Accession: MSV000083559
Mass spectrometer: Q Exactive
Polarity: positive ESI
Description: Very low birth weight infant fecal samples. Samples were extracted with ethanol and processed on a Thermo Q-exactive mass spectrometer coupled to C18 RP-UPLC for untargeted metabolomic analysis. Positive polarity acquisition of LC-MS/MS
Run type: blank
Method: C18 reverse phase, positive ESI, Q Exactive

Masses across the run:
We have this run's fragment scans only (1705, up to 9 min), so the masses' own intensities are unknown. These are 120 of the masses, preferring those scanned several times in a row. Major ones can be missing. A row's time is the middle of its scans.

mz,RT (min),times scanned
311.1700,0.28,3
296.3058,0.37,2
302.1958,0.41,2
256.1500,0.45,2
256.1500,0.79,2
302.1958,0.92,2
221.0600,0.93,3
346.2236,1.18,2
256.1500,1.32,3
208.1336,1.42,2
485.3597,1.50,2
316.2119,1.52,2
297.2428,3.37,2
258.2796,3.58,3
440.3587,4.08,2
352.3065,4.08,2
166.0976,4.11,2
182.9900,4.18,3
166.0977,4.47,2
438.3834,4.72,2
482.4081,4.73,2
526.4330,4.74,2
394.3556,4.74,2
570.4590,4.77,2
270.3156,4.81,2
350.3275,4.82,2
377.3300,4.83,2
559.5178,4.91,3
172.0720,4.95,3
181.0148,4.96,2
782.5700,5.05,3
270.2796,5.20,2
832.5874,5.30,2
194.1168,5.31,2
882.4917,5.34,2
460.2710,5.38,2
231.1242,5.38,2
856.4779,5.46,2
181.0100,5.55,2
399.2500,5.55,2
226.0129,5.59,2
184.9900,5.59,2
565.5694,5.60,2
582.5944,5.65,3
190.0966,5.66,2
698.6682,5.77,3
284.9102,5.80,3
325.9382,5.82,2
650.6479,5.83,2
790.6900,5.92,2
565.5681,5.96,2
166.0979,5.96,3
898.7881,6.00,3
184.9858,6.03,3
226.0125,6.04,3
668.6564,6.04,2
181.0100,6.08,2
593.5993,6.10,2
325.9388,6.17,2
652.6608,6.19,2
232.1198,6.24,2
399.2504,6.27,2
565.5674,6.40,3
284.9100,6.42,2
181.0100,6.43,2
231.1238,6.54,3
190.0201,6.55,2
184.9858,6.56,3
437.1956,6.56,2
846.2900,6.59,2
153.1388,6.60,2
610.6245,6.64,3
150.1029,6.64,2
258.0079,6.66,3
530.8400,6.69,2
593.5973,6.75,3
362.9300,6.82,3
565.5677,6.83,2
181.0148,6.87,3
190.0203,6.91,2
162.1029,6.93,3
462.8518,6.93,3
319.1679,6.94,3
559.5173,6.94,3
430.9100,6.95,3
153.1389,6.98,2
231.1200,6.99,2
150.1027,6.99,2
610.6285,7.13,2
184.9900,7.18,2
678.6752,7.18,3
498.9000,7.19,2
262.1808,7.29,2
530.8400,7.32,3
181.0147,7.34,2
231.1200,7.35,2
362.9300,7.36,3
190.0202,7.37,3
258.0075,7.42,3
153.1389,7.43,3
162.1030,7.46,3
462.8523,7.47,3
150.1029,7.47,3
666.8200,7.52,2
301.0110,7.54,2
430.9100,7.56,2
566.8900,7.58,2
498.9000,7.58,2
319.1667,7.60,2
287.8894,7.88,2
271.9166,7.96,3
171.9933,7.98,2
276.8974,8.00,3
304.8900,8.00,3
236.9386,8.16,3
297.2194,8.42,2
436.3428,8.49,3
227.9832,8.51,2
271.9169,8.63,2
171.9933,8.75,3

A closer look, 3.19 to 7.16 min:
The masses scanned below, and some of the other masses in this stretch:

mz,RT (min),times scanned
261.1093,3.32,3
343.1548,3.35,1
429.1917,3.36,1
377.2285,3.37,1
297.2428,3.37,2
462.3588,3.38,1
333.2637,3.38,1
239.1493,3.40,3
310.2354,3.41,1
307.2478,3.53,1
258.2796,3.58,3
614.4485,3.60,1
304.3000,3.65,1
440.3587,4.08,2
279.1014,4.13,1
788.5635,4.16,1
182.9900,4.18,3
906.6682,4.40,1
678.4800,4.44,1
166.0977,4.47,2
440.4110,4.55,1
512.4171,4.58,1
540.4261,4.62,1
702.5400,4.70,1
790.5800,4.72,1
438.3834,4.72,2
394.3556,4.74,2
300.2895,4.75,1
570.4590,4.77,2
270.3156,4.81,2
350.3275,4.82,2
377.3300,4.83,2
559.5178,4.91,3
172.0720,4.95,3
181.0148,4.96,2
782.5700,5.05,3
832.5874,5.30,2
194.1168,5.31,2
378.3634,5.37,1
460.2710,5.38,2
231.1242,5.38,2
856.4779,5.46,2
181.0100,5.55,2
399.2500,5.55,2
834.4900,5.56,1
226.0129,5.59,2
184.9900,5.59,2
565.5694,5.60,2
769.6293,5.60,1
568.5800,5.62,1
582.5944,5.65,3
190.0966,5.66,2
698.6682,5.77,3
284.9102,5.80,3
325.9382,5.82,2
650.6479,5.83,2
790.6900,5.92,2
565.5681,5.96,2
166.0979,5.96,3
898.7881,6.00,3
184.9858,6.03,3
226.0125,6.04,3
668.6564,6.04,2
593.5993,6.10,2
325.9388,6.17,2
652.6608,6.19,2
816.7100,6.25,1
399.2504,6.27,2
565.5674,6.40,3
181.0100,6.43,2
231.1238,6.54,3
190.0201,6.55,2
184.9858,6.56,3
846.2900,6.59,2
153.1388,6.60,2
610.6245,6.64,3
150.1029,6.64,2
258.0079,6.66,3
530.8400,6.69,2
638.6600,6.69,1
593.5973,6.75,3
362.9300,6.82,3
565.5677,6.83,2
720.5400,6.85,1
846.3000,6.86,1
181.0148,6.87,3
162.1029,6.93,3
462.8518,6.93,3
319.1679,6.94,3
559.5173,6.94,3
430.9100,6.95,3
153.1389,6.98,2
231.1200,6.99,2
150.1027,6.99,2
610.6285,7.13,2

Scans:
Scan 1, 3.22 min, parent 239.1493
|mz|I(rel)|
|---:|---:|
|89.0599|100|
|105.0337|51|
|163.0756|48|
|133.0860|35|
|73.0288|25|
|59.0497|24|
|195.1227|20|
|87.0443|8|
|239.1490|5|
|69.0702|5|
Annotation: [M+H]+ of C10H22O6; probably pentaethylene glycol, OCCOCCOCCOCCOCCO or a near isomer. Class: Organooxygen compounds.
Fragment ions: 239.1490: C10H23O6+ precursor; 195.1227: C8H19O5+ (loss of C2H4O); 133.0860: C6H13O3+ (loss of C4H10O3); 105.0337: C7H5O+; 89.0599: C4H9O2+ (loss of C6H14O4); 87.0443: C4H7O2+; 73.0288: C3H5O2+; 69.0702: C5H9+; 59.0497: C3H7O+ (loss of C7H16O5)
Ranked candidates for C10H22O6 [M+H]+: 0.45 pentaethylene glycol, OCCOCCOCCOCCOCCO; 0.55 not listed

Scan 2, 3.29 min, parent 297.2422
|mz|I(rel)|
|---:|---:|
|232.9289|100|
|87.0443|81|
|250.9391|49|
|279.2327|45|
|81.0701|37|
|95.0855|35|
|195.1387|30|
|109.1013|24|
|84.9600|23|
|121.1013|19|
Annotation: Ion C18H33O3+, likely [M+H]+ of C18H32O3; structure open.
Fragment ions: 279.2327: C18H31O2+ (loss of H2O); 195.1387: C12H19O2+ (loss of C6H14O); 121.1013: C9H13+ (loss of C9H20O3); 109.1013: C8H13+ (loss of C10H20O3); 95.0855: C7H11+; 87.0443: C4H7O2+; 81.0701: C6H9+

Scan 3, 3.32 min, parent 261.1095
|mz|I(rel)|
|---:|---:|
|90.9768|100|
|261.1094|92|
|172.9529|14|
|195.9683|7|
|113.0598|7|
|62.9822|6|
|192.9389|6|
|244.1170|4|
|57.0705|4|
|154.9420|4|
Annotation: Reads as inorganic or metal-containing ion.

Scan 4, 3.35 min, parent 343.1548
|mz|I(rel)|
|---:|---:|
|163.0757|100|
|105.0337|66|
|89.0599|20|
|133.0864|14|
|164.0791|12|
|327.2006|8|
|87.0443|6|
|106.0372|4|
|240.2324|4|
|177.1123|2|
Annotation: [M+H]+ of C20H22O5; best candidate, uncertain: Di(propylene glycol) dibenzoate, CC(COCC(C)OC(=O)c1ccccc1)OC(=O)c1ccccc1. Class: Benzene and substituted derivatives.
Fragment ions: 163.0757: C10H11O2+ (loss of C10H12O3); 105.0337: C7H5O+; 87.0443: C4H7O2+
Ranked candidates for C20H22O5 [M+H]+: 0.59 Di(propylene glycol) dibenzoate, CC(COCC(C)OC(=O)c1ccccc1)OC(=O)c1ccccc1; 0.11 2-(2-benzoyloxypropoxy)propyl benzoate, CC(COC(=O)c1ccccc1)OCC(C)OC(=O)c1ccccc1; 0.10 3-(3-benzoyloxypropoxy)propyl benzoate, O=C(OCCCOCCCOC(=O)c1ccccc1)c1ccccc1; 0.09 2-(1-benzoyloxypropan-2-yloxy)propyl benzoate, CC(COC(=O)c1ccccc1)OC(C)COC(=O)c1ccccc1; 0.11 not listed

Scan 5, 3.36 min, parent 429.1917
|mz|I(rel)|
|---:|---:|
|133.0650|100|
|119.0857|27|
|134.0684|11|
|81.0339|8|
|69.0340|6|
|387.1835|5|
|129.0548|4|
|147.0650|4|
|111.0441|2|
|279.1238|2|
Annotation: Ion formula probably C24H29O7+.
Fragment ions: 387.1835: C22H27O6+ (loss of C2H2O); 133.0650: C9H9O+; 119.0857: C9H11+; 81.0339: C5H5O+; 69.0340: C4H5O+

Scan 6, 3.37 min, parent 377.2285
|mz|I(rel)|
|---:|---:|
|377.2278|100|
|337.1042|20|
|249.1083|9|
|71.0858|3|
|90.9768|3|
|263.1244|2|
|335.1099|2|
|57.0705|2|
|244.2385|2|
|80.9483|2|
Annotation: Ion formula probably C20H34NaO5+. A better scan would help confirm this.

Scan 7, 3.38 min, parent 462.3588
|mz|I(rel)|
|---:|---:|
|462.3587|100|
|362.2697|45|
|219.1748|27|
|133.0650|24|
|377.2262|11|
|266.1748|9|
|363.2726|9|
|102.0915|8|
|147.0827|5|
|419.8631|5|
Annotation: Ion C28H48NO4+, likely [M+H]+ of C28H47NO4; structure open.
Fragment ions: 462.3587: C28H48NO4+ precursor; 362.2697: C22H36NO3+ (loss of C6H12O); 266.1748: C15H24NO3+ (loss of C13H24O); 219.1748: C15H23O+; 133.0650: C9H9O+; 102.0915: C5H12NO+
Ranked candidates for C28H47NO4 [M+H]+: 0.21 CCCCc1cc(CCC(=O)OCCN2C(C)(C)CC(O)CC2(C)C)cc(CCCC)c1O; 0.09 CC(C)(C)c1cc(CCC(=O)OCCN2C(C)(C)CC(O)CC2(C)C)cc(C(C)(C)C)c1O (in silico); 0.08 CC(C)(C)c1cc(CCC(=O)OC2CC(C)(C)N(CCO)C(C)(C)C2)cc(C(C)(C)C)c1O; 0.62 not listed

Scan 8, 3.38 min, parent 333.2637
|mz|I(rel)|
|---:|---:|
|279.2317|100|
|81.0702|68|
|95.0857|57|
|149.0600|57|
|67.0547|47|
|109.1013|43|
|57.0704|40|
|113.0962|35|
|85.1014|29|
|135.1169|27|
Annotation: [M+H]+ of C18H36O5; a weak lead is 9,10,11-trihydroxyoctadecanoic acid, CCCCCCCC(O)C(O)C(O)CCCCCCCC(=O)O or something close to it. Class: Fatty Acyls.
Fragment ions: 279.2317: C18H31O2+ (loss of 3 H2O); 135.1169: C10H15+; 113.0962: C7H13O+; 109.1013: C8H13+; 95.0857: C7H11+; 85.1014: C6H13+; 81.0702: C6H9+; 67.0547: C5H7+; 57.0704: C4H9+
Ranked candidates for C18H36O5 [M+H]+: 0.12 9,10,11-trihydroxyoctadecanoic acid, CCCCCCCC(O)C(O)C(O)CCCCCCCC(=O)O; 0.05 Isophloionolic acid, O=C(O)CCCCCCCC(O)C(O)CCCCCCCCO; 0.03 9,10,12-trihydroxyoctadecanoic acid, CCCCCCC(O)CC(O)C(O)CCCCCCCC(=O)O; 0.80 not listed

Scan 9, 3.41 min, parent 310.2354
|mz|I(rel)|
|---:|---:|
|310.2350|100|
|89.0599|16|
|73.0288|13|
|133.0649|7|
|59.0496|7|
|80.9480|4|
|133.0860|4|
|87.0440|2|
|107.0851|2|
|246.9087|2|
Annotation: Ion formula probably C16H33NNaO3+. This ion alone may not settle the call.
Fragment ions: 310.2350: C16H33NNaO3+ precursor; 107.0851: C8H11+; 87.0440: C4H7O2+; 73.0288: C3H5O2+; 59.0496: C3H7O+

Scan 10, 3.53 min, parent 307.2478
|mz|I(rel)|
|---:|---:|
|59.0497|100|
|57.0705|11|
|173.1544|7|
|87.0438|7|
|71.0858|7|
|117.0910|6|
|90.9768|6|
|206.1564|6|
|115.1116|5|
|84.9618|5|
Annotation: Ion C16H35O5+, likely [M+H]+ of C16H34O5; structure open. Class: Organooxygen compounds.
Fragment ions: 173.1544: C10H21O2+ (loss of C6H14O3); 117.0910: C6H13O2+ (loss of C10H22O3); 115.1116: C7H15O+ (loss of C9H20O4); 87.0438: C4H7O2+; 71.0858: C5H11+; 59.0497: C3H7O+; 57.0705: C4H9+

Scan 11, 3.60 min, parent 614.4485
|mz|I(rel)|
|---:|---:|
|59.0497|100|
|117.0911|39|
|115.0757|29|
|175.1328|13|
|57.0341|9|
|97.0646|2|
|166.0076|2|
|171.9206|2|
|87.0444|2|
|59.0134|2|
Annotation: Ion C30H64NO11+, likely [M+NH4]+ of C30H60O11; structure open.
Fragment ions: 175.1328: C9H19O3+; 117.0911: C6H13O2+; 115.0757: C6H11O2+; 59.0497: C3H7O+; 57.0341: C3H5O+
Ranked candidates for C30H60O11 [M+NH4]+: 0.16 CC(O)COC(C)COC(C)COC(C)COC(C)COC(C)COC(C)COC(C)COC(C)COCC1CO1 (in silico); 0.06 CC(CO)OCC(C)OCC(C)OCC(C)OCC(C)OCC(C)OCC(C)OCC(C)OCC(C)OCC1CO1 (in silico); 0.78 not listed

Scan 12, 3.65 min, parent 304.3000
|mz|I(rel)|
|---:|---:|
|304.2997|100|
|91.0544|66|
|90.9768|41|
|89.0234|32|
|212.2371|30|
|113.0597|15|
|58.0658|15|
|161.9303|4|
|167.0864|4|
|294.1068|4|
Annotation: The ion is C21H38N+.
Fragment ions: 304.2997: C21H38N+ precursor; 212.2371: C14H30N+ (loss of C7H8); 91.0544: C7H7+; 58.0658: C3H8N+

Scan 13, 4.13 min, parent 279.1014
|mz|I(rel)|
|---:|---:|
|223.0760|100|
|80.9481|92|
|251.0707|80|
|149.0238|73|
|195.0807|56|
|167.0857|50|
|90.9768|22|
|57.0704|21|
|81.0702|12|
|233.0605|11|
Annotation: The ion is C18H15O3+.
Fragment ions: 251.0707: C16H11O3+ (loss of C2H4); 233.0605: C16H9O2+ (loss of C2H6O); 223.0760: C15H11O2+ (loss of C3H4O); 195.0807: C14H11O+ (loss of C4H4O2); 167.0857: C13H11+ (loss of C5H4O3); 149.0238: C8H5O3+ (loss of C10H10); 81.0702: C6H9+ (loss of C12H6O3)

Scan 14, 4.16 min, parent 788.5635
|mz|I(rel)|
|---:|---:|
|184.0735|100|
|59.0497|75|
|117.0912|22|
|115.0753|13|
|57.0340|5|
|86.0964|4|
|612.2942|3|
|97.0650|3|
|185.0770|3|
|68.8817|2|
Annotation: Level 3: PC O-38:8 | C46H78NO7P | [M+H]+.
Fragment ions: 184.0735: C5H15NO4P+; 117.0912: C6H13O2+; 115.0753: C6H11O2+; 86.0964: C5H12N+; 59.0497: C3H7O+; 57.0340: C3H5O+

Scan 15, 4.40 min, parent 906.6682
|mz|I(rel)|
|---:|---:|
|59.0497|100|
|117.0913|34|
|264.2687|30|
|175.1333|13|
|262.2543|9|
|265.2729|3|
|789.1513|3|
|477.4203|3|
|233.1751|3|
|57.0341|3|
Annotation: The ion is C45H96NO16+.
Fragment ions: 264.2687: C18H34N+; 262.2543: C18H32N+; 175.1333: C9H19O3+; 117.0913: C6H13O2+; 59.0497: C3H7O+

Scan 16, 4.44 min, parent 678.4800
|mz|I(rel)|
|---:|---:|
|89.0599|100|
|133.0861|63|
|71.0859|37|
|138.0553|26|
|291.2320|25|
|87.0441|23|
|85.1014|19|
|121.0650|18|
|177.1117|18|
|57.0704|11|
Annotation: The ion is C35H68NO11+. Class: Phenol ethers.
Fragment ions: 291.2320: C19H31O2+; 177.1117: C8H17O4+; 133.0861: C6H13O3+; 121.0650: C8H9O+; 89.0599: C4H9O2+; 87.0441: C4H7O2+; 85.1014: C6H13+; 71.0859: C5H11+; 57.0704: C4H9+

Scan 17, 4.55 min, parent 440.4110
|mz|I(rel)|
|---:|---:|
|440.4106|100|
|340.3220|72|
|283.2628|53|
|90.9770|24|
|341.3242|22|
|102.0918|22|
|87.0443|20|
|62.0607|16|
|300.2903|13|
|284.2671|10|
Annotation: Ion C27H54NO3+, likely [M+H]+ of C27H53NO3; structure open.
Fragment ions: 440.4106: C27H54NO3+ precursor; 340.3220: C21H42NO2+ (loss of C6H12O); 300.2903: C18H38NO2+ (loss of C9H16O); 283.2628: C18H35O2+ (loss of C9H19NO); 102.0918: C5H12NO+; 87.0443: C4H7O2+; 62.0607: C2H8NO+
Ranked candidates for C27H53NO3 [M+H]+: 0.20 CCCCCCCCCCCCCCCC(=O)OCCN1C(C)(C)CC(O)CC1(C)C (in silico); 0.80 not listed

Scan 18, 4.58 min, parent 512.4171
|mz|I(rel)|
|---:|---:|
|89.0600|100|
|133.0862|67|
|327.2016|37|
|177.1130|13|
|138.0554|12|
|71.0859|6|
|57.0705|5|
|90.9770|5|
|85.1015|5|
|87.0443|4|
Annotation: Ion C26H58NO8+, likely [M+NH4]+ of C26H54O8; structure open. Class: Organooxygen compounds.
Fragment ions: 327.2016: C14H31O8+ (loss of C12H27N); 177.1130: C8H17O4+; 133.0862: C6H13O3+; 89.0600: C4H9O2+; 87.0443: C4H7O2+; 85.1015: C6H13+; 71.0859: C5H11+; 57.0705: C4H9+

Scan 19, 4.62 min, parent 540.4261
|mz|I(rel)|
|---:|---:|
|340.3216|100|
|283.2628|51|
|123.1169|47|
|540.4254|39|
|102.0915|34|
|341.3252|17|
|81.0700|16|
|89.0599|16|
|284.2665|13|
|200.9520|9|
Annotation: Ion C31H58NO6+, likely [M+H]+ of C31H57NO6; structure open. Class: Fatty Acyls.
Fragment ions: 540.4254: C31H58NO6+ precursor; 340.3216: C21H42NO2+; 283.2628: C18H35O2+; 123.1169: C9H15+; 102.0915: C5H12NO+; 81.0700: C6H9+
Ranked candidates for C31H57NO6 [M+H]+: 0.23 CCCCCCCCCCCCCCCC(=O)OCCN1C(C)(C)CC(OC(=O)CCC(=O)O)CC1(C)C (in silico); 0.77 not listed

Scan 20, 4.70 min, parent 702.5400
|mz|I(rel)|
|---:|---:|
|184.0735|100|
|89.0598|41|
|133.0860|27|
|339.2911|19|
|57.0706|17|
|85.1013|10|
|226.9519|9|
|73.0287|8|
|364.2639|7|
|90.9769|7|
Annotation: The ion is best explained as C39H77NO7P+.
Fragment ions: 339.2911: C21H39O3+; 184.0735: C5H15NO4P+; 85.1013: C6H13+; 73.0287: C3H5O2+; 57.0706: C4H9+

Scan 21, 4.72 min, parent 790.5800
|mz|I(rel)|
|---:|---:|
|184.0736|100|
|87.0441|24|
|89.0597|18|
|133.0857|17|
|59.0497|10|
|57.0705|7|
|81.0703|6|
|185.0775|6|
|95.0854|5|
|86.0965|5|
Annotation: [M+H]+ of PC O-38:7, C46H80NO7P (rule-based lipid annotation).
Fragment ions: 184.0736: C5H15NO4P+; 95.0854: C7H11+; 87.0441: C4H7O2+; 86.0965: C5H12N+; 81.0703: C6H9+; 59.0497: C3H7O+; 57.0705: C4H9+

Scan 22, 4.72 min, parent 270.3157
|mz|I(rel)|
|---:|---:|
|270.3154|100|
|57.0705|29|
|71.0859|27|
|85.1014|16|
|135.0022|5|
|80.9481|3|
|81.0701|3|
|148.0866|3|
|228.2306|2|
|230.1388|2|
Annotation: The ion is C18H40N+. Class: Organonitrogen compounds.
Fragment ions: 270.3154: C18H40N+ precursor; 85.1014: C6H13+ (loss of C12H27N); 71.0859: C5H11+ (loss of C13H29N); 57.0705: C4H9+

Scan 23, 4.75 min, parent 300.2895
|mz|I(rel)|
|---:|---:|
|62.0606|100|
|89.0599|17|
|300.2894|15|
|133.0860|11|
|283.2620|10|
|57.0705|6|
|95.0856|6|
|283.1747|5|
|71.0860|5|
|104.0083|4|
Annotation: [M+H]+ of Palmitoylethanolamide (C18H37NO2); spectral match. CCCCCCCCCCCCCCCC(=O)NCCO Branching and double-bond position are not determined by this spectrum.
Fragment ions: 300.2894: C18H38NO2+ precursor; 283.2620: C18H35O2+ (loss of NH3); 95.0856: C7H11+; 71.0860: C5H11+; 62.0606: C2H8NO+; 57.0705: C4H9+

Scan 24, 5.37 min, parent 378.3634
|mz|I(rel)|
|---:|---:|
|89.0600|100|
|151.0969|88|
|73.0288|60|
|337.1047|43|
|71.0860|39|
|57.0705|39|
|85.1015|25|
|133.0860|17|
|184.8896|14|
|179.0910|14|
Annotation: By mass alone: 89.0600 C4H9O2+, 85.1015 C6H13+, 73.0288 C3H5O2+, 71.0860 C5H11+, 57.0705 C4H9+.

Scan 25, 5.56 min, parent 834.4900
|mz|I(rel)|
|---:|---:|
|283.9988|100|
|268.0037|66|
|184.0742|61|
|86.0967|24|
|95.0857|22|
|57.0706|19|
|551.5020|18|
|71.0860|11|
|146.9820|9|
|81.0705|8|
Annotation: By mass alone: 95.0857 C7H11+, 86.0967 C5H12N+, 81.0705 C6H9+, 71.0860 C5H11+, 57.0706 C4H9+.

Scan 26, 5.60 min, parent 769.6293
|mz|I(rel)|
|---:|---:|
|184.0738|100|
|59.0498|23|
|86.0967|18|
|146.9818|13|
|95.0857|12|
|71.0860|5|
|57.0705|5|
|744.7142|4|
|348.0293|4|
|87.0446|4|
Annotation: By mass alone: 95.0857 C7H11+, 86.0967 C5H12N+, 71.0860 C5H11+, 59.0498 C3H7O+.

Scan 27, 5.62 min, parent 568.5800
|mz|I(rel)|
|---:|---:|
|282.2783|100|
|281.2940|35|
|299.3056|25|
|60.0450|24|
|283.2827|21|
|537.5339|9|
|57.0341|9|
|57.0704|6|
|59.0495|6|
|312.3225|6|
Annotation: [M+NH4]+ of C35H70N2O2; a weak lead is N-[2-(hexadecanoylamino)ethyl]heptadecanamide, CCCCCCCCCCCCCCCCC(=O)NCCNC(=O)CCCCCCCCCCCCCCC or something close to it.
Fragment ions: 537.5339: C34H69N2O2+ (loss of CH5N); 299.3056: C18H39N2O+; 282.2783: C18H36NO+; 281.2940: C18H37N2+; 60.0450: C2H6NO+; 59.0495: C3H7O+; 57.0704: C4H9+; 57.0341: C3H5O+

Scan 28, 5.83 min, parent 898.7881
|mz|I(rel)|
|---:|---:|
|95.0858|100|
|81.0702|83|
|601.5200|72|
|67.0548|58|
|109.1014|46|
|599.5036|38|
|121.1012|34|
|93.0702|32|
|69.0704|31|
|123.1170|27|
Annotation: [M+NH4]+ of TG 54:5, C57H100O6 (rule-based lipid annotation).
Fragment ions: 601.5200: C39H69O4+; 599.5036: C39H67O4+; 123.1170: C9H15+; 121.1012: C9H13+; 109.1014: C8H13+; 95.0858: C7H11+; 93.0702: C7H9+; 81.0702: C6H9+; 69.0704: C5H9+; 67.0548: C5H7+

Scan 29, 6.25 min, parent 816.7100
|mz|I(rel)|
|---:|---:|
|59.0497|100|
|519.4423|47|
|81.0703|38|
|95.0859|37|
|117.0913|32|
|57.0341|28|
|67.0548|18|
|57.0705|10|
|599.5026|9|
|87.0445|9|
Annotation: [M+NH4]+ of TG 48:4, C51H90O6 (rule-based lipid annotation).
Fragment ions: 599.5026: C39H67O4+; 519.4423: C33H59O4+; 117.0913: C6H13O2+; 95.0859: C7H11+; 87.0445: C4H7O2+; 81.0703: C6H9+; 67.0548: C5H7+; 59.0497: C3H7O+; 57.0705: C4H9+; 57.0341: C3H5O+

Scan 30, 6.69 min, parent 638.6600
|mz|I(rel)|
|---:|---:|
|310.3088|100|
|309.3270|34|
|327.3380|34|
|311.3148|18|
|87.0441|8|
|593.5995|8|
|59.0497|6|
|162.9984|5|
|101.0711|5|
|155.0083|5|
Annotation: By mass alone: 101.0711 C4H9N2O+, 87.0441 C4H7O2+, 59.0497 C3H7O+.

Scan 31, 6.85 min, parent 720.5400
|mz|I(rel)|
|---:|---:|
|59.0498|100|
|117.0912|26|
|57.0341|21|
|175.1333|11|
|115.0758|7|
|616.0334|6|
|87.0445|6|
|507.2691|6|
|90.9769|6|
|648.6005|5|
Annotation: Formula candidates: C42H74NO8+ 0.57. Top candidate: [M+H]+ of C42H73NO8. Under C42H74NO8+: assigned product ions: 175.1333 C9H19O3+, 117.0912 C6H13O2+, 115.0758 C6H11O2+, 87.0445 C4H7O2+, 59.0498 C3H7O+, 57.0341 C3H5O+.

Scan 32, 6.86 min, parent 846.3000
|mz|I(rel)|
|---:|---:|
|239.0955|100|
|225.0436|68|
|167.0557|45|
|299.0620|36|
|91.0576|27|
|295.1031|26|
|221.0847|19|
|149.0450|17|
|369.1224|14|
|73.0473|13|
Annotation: Reads as siloxane background ion.

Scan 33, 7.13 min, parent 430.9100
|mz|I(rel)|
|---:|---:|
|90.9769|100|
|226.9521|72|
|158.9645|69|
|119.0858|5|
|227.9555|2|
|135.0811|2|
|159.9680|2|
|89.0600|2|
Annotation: Reads as salt cluster ion.

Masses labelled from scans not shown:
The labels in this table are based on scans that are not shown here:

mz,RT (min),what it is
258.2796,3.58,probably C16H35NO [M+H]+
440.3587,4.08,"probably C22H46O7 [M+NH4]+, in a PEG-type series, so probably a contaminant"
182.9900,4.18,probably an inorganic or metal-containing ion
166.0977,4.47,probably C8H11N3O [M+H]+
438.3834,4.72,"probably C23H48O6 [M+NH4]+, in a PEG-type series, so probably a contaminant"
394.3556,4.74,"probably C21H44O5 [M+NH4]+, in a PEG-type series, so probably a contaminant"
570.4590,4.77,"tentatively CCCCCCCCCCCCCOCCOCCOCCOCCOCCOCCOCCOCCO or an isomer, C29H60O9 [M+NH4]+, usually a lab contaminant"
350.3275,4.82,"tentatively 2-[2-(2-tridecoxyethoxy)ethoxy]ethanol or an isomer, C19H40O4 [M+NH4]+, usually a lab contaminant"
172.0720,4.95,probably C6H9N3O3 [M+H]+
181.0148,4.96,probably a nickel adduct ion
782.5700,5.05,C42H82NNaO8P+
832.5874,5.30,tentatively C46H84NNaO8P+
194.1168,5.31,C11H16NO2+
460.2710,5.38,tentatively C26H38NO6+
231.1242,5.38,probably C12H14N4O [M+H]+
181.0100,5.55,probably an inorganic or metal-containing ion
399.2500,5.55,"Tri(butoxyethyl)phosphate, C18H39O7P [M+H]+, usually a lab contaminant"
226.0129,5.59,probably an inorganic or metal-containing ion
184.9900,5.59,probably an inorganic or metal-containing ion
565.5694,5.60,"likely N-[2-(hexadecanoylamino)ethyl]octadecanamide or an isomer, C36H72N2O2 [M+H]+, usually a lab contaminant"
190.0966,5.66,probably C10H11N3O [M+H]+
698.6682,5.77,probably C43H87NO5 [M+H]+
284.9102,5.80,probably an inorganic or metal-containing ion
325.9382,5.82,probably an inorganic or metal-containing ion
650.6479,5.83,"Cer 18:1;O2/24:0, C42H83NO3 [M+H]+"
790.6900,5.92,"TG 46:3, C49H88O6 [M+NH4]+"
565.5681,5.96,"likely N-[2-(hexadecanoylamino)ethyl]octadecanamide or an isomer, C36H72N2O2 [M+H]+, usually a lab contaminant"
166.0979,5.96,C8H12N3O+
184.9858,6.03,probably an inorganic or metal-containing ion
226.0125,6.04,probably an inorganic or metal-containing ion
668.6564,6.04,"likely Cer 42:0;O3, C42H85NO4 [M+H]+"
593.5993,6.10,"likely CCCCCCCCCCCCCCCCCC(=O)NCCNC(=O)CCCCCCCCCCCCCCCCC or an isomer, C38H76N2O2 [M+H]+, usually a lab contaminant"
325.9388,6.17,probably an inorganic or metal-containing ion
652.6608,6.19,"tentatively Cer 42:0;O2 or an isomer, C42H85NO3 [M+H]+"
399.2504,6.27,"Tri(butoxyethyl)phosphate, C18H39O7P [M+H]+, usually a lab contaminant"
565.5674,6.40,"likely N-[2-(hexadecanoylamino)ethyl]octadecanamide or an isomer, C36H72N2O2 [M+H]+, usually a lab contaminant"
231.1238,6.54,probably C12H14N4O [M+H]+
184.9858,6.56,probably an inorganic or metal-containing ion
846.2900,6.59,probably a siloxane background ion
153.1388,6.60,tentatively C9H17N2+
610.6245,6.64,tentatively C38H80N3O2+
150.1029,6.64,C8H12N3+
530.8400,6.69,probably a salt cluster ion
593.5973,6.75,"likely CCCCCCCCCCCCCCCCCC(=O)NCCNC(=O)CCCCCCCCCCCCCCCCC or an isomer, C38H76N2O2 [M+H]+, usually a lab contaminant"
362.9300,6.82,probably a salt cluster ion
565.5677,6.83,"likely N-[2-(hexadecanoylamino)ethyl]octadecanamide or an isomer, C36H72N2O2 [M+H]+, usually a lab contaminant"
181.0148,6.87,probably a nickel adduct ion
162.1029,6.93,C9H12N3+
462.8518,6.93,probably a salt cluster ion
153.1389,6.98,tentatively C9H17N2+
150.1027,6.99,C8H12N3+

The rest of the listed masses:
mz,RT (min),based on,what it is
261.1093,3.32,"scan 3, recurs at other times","probably an inorganic or metal-containing ion (perhaps background, or a peak's tail)"
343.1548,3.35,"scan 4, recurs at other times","tentatively Di(propylene glycol) dibenzoate, C20H22O5 [M+H]+, usually a lab contaminant (perhaps background, or a peak's tail)"
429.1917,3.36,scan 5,tentatively C24H29O7+
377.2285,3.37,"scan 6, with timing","tentatively C20H34NaO5+, though it may just be [M+2Na-H]+ of the molecule that gives 333.2637 (tentatively 9,10,11-trihydroxyoctadecanoic acid or an isomer)"
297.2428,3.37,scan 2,probably C18H32O3 [M+H]+
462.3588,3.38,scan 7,probably C28H47NO4 [M+H]+
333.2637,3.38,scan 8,"tentatively 9,10,11-trihydroxyoctadecanoic acid or an isomer, C18H36O5 [M+H]+"
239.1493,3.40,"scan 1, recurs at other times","likely pentaethylene glycol or an isomer, C10H22O6 [M+H]+, usually a lab contaminant (perhaps background, or a peak's tail)"
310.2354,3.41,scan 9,tentatively C16H33NNaO3+
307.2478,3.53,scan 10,probably C16H34O5 [M+H]+
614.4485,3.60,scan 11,probably C30H60O11 [M+NH4]+
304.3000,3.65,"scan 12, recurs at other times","C21H38N+ (perhaps background, or a peak's tail)"
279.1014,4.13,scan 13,C18H15O3+
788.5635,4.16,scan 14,"PC O-38:8, C46H78NO7P [M+H]+"
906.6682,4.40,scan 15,C45H96NO16+
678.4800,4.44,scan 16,"C35H68NO11+, in a PEG-type series, so probably a contaminant"
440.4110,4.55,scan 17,probably C27H53NO3 [M+H]+
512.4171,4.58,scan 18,"probably C26H54O8 [M+NH4]+, in a PEG-type series, so probably a contaminant"
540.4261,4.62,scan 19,probably C31H57NO6 [M+H]+
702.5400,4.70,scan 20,C39H77NO7P+
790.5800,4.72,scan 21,"PC O-38:7, C46H80NO7P [M+H]+"
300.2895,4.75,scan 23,"putatively Palmitoylethanolamide or an isomer, C18H37NO2 [M+H]+"
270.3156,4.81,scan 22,C18H40N+
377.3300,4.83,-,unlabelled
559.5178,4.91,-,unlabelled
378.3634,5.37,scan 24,unlabelled
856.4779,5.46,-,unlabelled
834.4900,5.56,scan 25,unlabelled
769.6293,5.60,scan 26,unlabelled
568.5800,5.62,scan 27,"tentatively N-[2-(hexadecanoylamino)ethyl]heptadecanamide or an isomer, C35H70N2O2 [M+NH4]+, usually a lab contaminant"
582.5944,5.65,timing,"probably [M+NH4]+ of the molecule that gives 565.5694 (likely N-[2-(hexadecanoylamino)ethyl]octadecanamide or an isomer), usually a lab contaminant"
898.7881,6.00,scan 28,"TG 54:5, C57H100O6 [M+NH4]+"
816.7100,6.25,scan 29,"TG 48:4, C51H90O6 [M+NH4]+"
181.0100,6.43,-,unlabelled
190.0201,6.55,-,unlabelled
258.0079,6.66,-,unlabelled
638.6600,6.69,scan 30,unlabelled
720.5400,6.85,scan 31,unlabelled
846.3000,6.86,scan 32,probably a siloxane background ion
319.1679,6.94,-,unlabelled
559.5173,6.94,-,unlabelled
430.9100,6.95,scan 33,probably a salt cluster ion
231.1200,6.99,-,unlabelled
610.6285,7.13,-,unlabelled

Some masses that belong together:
- At 5.60 min, 2 masses probably come from one molecule, likely N-[2-(hexadecanoylamino)ethyl]octadecanamide or an isomer (C36H72N2O2), usually a lab contaminant: 565.5694 [M+H]+ and 582.5944 [M+NH4]+.